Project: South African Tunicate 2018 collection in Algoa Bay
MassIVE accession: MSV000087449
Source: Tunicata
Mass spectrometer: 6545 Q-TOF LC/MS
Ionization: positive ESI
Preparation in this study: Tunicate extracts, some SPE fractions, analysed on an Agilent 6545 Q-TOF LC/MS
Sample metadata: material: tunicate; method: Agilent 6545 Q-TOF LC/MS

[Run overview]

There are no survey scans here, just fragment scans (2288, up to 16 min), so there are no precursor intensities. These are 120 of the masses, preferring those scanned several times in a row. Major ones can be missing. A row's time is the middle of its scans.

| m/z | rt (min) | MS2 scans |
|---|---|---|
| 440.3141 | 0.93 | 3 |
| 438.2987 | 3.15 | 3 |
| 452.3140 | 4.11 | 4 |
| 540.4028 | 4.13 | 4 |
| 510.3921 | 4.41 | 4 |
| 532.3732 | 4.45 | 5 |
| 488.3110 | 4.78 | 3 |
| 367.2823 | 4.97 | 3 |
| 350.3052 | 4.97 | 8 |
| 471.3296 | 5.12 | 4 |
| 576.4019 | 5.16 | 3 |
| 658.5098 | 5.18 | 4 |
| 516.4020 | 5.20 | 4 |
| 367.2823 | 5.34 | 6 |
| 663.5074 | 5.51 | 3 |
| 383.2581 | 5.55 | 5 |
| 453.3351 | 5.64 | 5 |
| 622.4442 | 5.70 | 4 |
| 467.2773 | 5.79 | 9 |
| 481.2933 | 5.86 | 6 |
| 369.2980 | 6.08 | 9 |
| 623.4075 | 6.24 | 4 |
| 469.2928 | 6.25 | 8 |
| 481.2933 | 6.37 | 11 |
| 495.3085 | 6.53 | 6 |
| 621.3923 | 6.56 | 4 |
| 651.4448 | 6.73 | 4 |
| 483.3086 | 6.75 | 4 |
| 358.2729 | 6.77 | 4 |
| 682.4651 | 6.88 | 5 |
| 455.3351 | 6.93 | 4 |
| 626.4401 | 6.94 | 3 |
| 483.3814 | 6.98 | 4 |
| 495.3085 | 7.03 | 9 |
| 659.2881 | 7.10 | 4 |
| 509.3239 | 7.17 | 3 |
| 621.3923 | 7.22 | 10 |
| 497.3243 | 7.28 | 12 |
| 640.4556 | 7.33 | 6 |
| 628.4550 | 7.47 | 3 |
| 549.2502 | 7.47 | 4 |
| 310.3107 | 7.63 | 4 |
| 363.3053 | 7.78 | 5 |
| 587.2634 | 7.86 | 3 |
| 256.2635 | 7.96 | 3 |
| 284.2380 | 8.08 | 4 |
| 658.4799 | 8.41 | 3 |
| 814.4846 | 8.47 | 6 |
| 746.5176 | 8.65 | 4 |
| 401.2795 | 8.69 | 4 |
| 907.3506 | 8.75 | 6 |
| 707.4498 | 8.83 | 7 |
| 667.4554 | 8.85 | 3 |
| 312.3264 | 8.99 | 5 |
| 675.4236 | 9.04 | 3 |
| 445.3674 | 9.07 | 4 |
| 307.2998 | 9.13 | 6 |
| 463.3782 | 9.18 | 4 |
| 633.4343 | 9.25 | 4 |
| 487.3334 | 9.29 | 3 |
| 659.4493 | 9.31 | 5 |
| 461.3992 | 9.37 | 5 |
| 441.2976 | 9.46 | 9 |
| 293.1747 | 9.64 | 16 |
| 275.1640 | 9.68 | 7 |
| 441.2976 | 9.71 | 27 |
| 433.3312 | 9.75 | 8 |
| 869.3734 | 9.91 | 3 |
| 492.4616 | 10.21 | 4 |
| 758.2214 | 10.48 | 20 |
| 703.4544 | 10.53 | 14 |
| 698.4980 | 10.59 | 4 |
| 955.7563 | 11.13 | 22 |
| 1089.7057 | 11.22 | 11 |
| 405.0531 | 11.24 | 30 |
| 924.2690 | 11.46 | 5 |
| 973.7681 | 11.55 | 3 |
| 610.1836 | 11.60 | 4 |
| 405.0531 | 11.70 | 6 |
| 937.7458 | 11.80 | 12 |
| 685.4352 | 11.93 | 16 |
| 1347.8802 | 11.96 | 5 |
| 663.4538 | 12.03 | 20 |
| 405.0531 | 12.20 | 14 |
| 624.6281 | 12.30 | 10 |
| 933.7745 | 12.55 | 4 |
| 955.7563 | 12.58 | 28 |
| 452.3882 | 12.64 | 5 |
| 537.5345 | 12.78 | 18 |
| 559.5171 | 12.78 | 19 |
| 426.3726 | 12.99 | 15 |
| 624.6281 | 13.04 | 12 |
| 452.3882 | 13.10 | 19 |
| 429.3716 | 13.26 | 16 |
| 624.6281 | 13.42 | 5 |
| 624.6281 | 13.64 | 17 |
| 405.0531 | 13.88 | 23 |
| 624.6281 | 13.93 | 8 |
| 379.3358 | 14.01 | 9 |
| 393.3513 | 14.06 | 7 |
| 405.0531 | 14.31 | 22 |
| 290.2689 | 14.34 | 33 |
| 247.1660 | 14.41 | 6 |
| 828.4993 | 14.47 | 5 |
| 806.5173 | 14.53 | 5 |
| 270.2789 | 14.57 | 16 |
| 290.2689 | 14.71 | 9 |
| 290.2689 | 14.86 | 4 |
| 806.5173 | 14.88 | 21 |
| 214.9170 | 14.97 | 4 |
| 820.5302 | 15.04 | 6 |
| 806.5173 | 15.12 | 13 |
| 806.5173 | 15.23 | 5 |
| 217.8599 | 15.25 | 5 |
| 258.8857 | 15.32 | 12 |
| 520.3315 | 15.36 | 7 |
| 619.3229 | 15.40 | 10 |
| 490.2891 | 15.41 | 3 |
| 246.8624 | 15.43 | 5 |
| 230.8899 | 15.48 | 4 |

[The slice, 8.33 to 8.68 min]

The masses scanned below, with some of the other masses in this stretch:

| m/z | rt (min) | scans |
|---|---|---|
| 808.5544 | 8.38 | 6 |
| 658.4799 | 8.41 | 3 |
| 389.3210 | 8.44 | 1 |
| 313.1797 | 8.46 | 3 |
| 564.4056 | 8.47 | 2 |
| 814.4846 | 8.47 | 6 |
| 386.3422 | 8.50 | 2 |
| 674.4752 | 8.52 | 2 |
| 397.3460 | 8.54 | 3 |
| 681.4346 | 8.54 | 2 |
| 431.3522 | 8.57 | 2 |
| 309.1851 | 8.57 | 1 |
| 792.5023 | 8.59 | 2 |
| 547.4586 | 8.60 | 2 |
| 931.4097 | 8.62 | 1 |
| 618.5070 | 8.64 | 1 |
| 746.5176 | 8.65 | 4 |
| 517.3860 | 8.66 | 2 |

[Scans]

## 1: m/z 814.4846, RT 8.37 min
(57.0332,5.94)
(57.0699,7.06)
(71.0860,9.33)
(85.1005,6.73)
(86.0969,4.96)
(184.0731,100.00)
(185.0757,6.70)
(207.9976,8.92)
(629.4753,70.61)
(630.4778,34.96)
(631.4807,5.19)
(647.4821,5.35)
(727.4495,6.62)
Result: Tentative composition C40H74NNaO12P+. (p = 0.81).
Peak formulas, by exact mass:
57.0332: C3H5O+
57.0699: C4H9+
71.0860: C5H11+
85.1005: C6H13+
86.0969: C5H12N+
207.9976: C3H8NNaO6P+
727.4495: C37H69NaO10P+

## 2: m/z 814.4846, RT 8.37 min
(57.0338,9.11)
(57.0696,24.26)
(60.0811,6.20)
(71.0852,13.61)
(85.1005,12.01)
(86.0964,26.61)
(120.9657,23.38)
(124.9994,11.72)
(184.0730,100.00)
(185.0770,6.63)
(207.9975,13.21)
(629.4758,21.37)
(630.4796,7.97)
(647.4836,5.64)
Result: Tentative composition C40H74NNaO12P+. A better scan would help confirm this. (p = 0.79).
Peak formulas, by exact mass:
57.0338: C3H5O+
57.0696: C4H9+
60.0811: C3H10N+
71.0852: C5H11+
85.1005: C6H13+
86.0964: C5H12N+
207.9975: C3H8NNaO6P+
647.4836: C37H68NaO7+

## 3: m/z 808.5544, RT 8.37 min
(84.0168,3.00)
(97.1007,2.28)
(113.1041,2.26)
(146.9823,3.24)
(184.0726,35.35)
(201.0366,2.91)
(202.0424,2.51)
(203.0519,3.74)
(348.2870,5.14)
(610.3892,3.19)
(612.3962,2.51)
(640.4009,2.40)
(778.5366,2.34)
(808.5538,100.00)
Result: By mass alone: 97.1007 C7H13+.

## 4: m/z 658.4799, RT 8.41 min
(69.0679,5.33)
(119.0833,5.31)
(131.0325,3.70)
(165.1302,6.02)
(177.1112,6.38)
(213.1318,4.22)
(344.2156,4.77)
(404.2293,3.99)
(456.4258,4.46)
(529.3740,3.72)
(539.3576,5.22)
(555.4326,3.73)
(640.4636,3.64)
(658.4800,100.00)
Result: Tentative composition C38H64N3O6+. (p = 0.57).
Structure candidates for C38H63N3O6 [M+H]+, most likely first:
CCC1C=CCCC2(CC3CCC4C(C(=O)OCCCCCCCCCCCCCCCC(=O)[O-])C5(CCCC(C)O5)NC(=[N+]34)N2)O1 0.38
none of these 0.62
Peak formulas, by exact mass:
404.2293: C22H32N2O5+•
529.3740: C32H51NO5+•
539.3576: C33H49NO5+•
658.4800: precursor

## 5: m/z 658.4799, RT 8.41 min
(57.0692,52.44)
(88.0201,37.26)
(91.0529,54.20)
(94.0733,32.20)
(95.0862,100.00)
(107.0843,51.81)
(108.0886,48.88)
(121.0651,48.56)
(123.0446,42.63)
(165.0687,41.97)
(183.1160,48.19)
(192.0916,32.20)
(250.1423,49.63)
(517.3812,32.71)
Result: Tentative composition C36H69NO7P+. A better scan would help confirm this.

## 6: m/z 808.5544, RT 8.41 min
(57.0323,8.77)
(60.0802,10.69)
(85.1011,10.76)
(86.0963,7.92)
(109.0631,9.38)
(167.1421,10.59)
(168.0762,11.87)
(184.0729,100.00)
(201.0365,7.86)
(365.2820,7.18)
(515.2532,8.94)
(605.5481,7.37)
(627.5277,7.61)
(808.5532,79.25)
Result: By mass alone: 168.0762 C7H10N3O2+, 86.0963 C5H12N+, 85.1011 C6H13+, 60.0802 C3H10N+.

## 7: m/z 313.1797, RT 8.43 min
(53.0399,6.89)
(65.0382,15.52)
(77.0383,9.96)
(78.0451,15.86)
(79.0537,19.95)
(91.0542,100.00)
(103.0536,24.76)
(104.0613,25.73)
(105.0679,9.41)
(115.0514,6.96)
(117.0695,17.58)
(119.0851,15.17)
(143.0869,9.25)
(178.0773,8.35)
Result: Ion C20H25O3+, likely [M+H]+ of C20H24O3; structure open. (p = 0.79).
Peak formulas, by exact mass:
65.0382: C5H5+
77.0383: C6H5+
79.0537: C6H7+
91.0542: C7H7+
103.0536: C8H7+
104.0613: C8H8+•
117.0695: C9H9+
119.0851: C9H11+

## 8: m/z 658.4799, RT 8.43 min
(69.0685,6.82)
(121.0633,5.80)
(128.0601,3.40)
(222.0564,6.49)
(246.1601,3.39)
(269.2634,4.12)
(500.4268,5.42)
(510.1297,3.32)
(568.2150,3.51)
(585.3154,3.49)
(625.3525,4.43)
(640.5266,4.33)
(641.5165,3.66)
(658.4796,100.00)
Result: Tentative composition C36H69NO7P+. A better scan would help confirm this.

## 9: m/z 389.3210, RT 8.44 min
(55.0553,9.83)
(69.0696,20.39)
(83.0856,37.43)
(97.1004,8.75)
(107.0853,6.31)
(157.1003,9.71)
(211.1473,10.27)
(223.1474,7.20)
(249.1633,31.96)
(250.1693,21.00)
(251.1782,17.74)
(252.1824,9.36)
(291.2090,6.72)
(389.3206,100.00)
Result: Tentative composition C29H41+. (p = 0.78).
Peak formulas, by exact mass:
69.0696: C5H9+
83.0856: C6H11+
97.1004: C7H13+
107.0853: C8H11+
157.1003: C12H13+
211.1473: C16H19+
223.1474: C17H19+
249.1633: C19H21+
251.1782: C19H23+
291.2090: C22H27+
389.3206: precursor

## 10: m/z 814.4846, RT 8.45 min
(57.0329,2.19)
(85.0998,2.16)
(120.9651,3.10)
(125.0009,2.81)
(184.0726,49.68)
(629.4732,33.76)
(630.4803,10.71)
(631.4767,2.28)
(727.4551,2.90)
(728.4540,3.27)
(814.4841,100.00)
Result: Tentative composition C40H74NNaO12P+. (p = 0.81). Class: Glycerophospholipids.
Peak formulas, by exact mass:
57.0329: C3H5O+
630.4803: C33H70NNaO6P+
814.4841: precursor

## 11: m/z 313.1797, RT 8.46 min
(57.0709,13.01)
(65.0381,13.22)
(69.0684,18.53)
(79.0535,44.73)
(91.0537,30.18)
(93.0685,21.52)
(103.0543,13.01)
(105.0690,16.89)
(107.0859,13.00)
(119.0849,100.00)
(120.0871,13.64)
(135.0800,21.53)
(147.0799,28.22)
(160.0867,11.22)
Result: The ion is C20H25O3+. (p = 0.99).
Peak formulas, by exact mass:
65.0381: C5H5+
79.0535: C6H7+
91.0537: C7H7+
103.0543: C8H7+
105.0690: C8H9+
107.0859: C8H11+
119.0849: C9H11+
135.0800: C9H11O+
147.0799: C10H11O+

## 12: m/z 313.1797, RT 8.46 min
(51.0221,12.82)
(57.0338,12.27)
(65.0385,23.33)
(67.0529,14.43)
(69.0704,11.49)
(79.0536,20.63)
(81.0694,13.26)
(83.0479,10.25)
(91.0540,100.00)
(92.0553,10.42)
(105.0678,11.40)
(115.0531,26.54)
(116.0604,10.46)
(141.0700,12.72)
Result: The ion is C20H25O3+. (p = 1.00).
Structure candidates for C20H24O3 [M+H]+, most likely first:
trenbolone acetate, CC(=O)OC1CCC2C3CCC4=CC(=O)CCC4=C3C=CC12C 0.24
none of these 0.76
Peak formulas, by exact mass:
51.0221: C4H3+
57.0338: C3H5O+
65.0385: C5H5+
69.0704: C5H9+
79.0536: C6H7+
81.0694: C6H9+
91.0540: C7H7+
141.0700: C11H9+

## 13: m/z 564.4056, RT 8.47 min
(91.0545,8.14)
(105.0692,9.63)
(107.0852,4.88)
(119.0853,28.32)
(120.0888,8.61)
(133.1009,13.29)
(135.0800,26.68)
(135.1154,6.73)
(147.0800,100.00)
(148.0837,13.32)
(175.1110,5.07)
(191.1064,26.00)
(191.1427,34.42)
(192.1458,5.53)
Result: By mass alone: 133.1009 C10H13+, 119.0853 C9H11+, 105.0692 C8H9+, 91.0545 C7H7+.

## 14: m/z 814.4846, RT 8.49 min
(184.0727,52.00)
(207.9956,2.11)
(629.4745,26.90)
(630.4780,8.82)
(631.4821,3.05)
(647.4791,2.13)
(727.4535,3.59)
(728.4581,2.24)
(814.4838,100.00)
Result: Tentative composition C40H74NNaO12P+. (p = 0.81)

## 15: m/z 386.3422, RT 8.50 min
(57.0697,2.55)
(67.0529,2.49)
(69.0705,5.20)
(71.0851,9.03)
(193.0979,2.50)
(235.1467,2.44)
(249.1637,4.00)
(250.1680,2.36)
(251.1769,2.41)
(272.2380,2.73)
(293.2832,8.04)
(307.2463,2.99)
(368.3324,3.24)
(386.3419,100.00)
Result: Tentative composition C26H44NO+.

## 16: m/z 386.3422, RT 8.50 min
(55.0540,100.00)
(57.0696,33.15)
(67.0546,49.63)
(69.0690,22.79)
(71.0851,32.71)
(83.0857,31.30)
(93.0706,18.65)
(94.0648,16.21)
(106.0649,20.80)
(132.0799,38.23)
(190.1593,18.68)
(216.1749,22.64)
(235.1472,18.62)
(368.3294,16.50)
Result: Tentative composition C26H44NO+. (p = 0.59).
Peak formulas, by exact mass:
55.0540: C4H7+
57.0696: C4H9+
67.0546: C5H7+
69.0690: C5H9+
71.0851: C5H11+
83.0857: C6H11+
93.0706: C7H9+
94.0648: C6H8N+
106.0649: C7H8N+
132.0799: C9H10N+
190.1593: C13H20N+
216.1749: C15H22N+
368.3294: C26H42N+

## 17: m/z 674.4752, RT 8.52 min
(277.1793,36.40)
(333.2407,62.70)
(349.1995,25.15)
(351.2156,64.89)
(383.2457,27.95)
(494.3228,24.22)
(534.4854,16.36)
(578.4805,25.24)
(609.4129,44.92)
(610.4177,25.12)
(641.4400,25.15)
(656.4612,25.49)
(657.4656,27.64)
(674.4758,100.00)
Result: Tentative formulas, best first: C38H64N3O7+ 0.17.

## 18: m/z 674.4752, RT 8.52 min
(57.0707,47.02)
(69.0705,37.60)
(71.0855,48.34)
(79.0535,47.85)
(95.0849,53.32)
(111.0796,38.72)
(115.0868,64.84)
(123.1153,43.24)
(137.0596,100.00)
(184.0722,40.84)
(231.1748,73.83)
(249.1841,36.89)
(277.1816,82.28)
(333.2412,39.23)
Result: By mass alone: 115.0868 C5H11N2O+, 95.0849 C7H11+, 79.0535 C6H7+, 71.0855 C5H11+, 69.0705 C5H9+, 57.0707 C4H9+.

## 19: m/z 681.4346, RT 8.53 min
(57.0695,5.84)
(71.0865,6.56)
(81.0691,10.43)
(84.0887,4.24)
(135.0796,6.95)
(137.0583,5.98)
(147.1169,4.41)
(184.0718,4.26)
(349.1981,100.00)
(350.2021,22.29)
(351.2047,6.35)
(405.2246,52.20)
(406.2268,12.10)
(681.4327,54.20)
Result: By mass alone: 81.0691 C6H9+, 57.0695 C4H9+.

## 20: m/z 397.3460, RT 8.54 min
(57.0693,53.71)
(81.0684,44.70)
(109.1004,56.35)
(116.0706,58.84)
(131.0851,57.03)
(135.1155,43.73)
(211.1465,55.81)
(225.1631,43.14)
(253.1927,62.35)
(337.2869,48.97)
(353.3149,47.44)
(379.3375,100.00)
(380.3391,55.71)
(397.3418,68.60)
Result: By mass alone: 131.0851 C10H11+, 116.0706 C5H10NO2+, 109.1004 C8H13+, 57.0693 C4H9+.

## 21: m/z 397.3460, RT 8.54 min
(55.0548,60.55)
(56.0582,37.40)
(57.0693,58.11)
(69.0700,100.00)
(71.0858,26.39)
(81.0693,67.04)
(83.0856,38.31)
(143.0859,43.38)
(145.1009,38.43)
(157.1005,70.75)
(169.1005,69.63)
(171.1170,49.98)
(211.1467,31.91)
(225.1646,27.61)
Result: Ion C28H45O+, likely [M+H]+ of C28H44O; structure open. (p = 0.71).
Peak formulas, by exact mass:
55.0548: C4H7+
57.0693: C4H9+
69.0700: C5H9+
71.0858: C5H11+
81.0693: C6H9+
83.0856: C6H11+
143.0859: C11H11+
145.1009: C11H13+
157.1005: C12H13+
169.1005: C13H13+
171.1170: C13H15+
225.1646: C17H21+

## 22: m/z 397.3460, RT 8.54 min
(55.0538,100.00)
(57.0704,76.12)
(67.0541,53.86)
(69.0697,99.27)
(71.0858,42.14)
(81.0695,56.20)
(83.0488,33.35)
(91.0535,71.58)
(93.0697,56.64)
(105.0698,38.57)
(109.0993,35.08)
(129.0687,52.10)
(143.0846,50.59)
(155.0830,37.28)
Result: Tentative composition C28H45O+. (p = 0.88).
Peak formulas, by exact mass:
55.0538: C4H7+
57.0704: C4H9+
67.0541: C5H7+
69.0697: C5H9+
71.0858: C5H11+
81.0695: C6H9+
83.0488: C5H7O+
91.0535: C7H7+
93.0697: C7H9+
105.0698: C8H9+
143.0846: C11H11+

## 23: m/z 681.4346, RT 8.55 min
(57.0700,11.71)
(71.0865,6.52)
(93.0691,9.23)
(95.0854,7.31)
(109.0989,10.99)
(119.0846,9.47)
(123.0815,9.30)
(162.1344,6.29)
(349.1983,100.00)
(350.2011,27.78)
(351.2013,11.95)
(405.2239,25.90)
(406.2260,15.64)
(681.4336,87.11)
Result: By mass alone: 119.0846 C9H11+, 95.0854 C7H11+, 93.0691 C7H9+, 57.0700 C4H9+. Tentative formulas, best first: C31H68N2NaO8P2+ 0.09.

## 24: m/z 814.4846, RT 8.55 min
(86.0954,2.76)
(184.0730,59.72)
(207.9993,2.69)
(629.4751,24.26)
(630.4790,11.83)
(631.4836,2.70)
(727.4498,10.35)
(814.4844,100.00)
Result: Tentative composition C40H74NNaO12P+. (p = 0.81).
Peak formulas, by exact mass:
86.0954: C5H12N+
727.4498: C37H69NaO10P+
814.4844: precursor

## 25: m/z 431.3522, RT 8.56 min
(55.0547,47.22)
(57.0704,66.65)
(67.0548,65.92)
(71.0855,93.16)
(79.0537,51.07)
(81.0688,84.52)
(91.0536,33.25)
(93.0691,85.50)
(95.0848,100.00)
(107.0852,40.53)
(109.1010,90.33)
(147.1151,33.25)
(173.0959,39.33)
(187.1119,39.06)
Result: Level 3: related to the [M+H]+ ion of Ergosterol peroxide, CC(C)C(C)C=CC(C)C1CCC2C1(C)CCC1C23C=CC2(CC(O)CCC12C)OO3, with +H2 (+2.0157 Da). That gives C28H46O3 ([M+H]+). Reads as two more hydrogens (a reduced form). The formula is firmer than the structure.
Peak formulas, by exact mass:
55.0547: C4H7+
57.0704: C4H9+
67.0548: C5H7+
71.0855: C5H11+
79.0537: C6H7+
91.0536: C7H7+
93.0691: C7H9+
95.0848: C7H11+
107.0852: C8H11+
109.1010: C8H13+
173.0959: C12H13O+
187.1119: C13H15O+

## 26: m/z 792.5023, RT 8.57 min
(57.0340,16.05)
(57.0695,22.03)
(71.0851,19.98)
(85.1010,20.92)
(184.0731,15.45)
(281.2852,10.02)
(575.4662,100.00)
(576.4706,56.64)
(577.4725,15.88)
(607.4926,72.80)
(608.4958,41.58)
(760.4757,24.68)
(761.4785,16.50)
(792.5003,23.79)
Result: Ion C40H75NO12P+, likely [M+H]+ of C40H74NO12P; structure open. (p = 0.84).
Peak formulas, by exact mass:
57.0340: C3H5O+
57.0695: C4H9+
71.0851: C5H11+
85.1010: C6H13+
184.0731: C5H15NO4P+
281.2852: C19H37O+
575.4662: C36H63O5+
607.4926: C37H67O6+
608.4958: C37H69O4P+•
760.4757: C39H71NO11P+
792.5003: precursor

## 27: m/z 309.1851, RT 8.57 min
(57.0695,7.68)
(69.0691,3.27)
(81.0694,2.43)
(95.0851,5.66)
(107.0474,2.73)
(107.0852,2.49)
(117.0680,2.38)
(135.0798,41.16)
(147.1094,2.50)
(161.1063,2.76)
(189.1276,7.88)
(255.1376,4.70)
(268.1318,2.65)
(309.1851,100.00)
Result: The ion is C21H25O2+. (p = 0.97).
Peak formulas, by exact mass:
57.0695: C4H9+
69.0691: C5H9+
81.0694: C6H9+
95.0851: C7H11+
107.0852: C8H11+
135.0798: C9H11O+
189.1276: C13H17O+
255.1376: C17H19O2+
309.1851: precursor

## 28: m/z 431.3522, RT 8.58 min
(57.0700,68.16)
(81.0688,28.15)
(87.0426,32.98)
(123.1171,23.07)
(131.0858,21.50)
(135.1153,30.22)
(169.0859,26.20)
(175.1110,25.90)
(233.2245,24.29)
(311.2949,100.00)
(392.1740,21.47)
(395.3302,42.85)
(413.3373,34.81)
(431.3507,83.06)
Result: The ion is C28H47O3+.

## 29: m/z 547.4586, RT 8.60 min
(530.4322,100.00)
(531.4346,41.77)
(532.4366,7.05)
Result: Ion C32H59N4O3+, likely [M+NH4]+ of C32H55N3O3; structure open. A better scan would help confirm this. (p = 0.75).
Structure candidates for C32H55N3O3 [M+NH4]+, most likely first:
CCCCCCCCCCCCCCCC(=O)Nc1cc(NC(=O)C(C)(C)C)cc(NC(=O)C(C)(C)C)c1 (in silico) 0.13
none of these 0.87
Peak formulas, by exact mass:
530.4322: C32H56N3O3+

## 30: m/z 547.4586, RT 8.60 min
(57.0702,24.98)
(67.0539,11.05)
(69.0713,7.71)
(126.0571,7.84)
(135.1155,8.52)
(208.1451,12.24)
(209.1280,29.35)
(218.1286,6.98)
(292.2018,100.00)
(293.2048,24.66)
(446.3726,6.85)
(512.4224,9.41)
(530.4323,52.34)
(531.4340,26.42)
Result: Neutral losses: NH3 to 530.4323. Tentative formulas, best first: C32H59N4O3+ 0.88. If C32H59N4O3+: peaks explained: 530.4323 C32H56N3O3+, 512.4224 C32H54N3O2+, 446.3726 C27H48N3O2+, 292.2018 C16H26N3O2+, 218.1286 C12H16N3O+, 209.1280 C11H17N2O2+, 208.1451 C11H18N3O+, 67.0539 C5H7+, 57.0702 C4H9+.

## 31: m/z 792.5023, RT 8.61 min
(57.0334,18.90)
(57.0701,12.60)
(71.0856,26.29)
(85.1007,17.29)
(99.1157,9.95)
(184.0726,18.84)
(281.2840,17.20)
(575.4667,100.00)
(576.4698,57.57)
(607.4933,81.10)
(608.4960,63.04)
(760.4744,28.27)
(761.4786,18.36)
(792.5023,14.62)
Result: Ion C40H75NO12P+, likely [M+H]+ of C40H74NO12P; structure open. (p = 0.84).
Peak formulas, by exact mass:
57.0334: C3H5O+
57.0701: C4H9+
71.0856: C5H11+
85.1007: C6H13+
184.0726: C5H15NO4P+
281.2840: C19H37O+
575.4667: C36H63O5+
607.4933: C37H67O6+
760.4744: C39H71NO11P+
792.5023: precursor

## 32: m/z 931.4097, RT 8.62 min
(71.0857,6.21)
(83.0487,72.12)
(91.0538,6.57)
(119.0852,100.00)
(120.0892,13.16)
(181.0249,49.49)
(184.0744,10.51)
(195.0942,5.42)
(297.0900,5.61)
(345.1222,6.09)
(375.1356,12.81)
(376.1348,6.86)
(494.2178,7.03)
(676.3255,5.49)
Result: By mass alone: 119.0852 C9H11+, 91.0538 C7H7+, 71.0857 C5H11+.

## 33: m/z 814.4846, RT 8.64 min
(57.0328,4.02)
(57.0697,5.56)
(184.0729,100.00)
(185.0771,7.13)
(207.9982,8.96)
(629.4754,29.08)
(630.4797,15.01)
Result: Tentative composition C40H74NNaO12P+. (p = 0.81). Class: Glycerophospholipids.
Peak formulas, by exact mass:
57.0328: C3H5O+
57.0697: C4H9+
207.9982: C3H8NNaO6P+
630.4797: C33H70NNaO6P+

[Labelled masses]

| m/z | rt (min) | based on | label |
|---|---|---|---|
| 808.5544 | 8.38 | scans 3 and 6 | not assigned |
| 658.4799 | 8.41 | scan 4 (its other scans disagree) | tentatively C38H64N3O6+ |
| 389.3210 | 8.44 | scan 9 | tentatively C29H41+ |
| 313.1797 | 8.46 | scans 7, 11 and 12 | probably C20H24O3 [M+H]+ |
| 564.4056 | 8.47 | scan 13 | not assigned |
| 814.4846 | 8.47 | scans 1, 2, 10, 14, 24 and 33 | tentatively C40H74NNaO12P+ |
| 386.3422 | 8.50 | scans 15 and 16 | tentatively C26H44NO+ |
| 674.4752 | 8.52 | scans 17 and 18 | not assigned |
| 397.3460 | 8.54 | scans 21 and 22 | probably C28H44O [M+H]+ |
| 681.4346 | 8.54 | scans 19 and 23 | not assigned |
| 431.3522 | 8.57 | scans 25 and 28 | probably C28H46O3 [M+H]+ |
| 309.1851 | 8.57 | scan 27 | C21H25O2+ |
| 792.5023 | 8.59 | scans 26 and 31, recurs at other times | probably C40H74NO12P [M+H]+ (perhaps background, or a peak's tail) |
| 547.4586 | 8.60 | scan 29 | probably C32H55N3O3 [M+NH4]+ |
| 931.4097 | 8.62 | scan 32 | not assigned |
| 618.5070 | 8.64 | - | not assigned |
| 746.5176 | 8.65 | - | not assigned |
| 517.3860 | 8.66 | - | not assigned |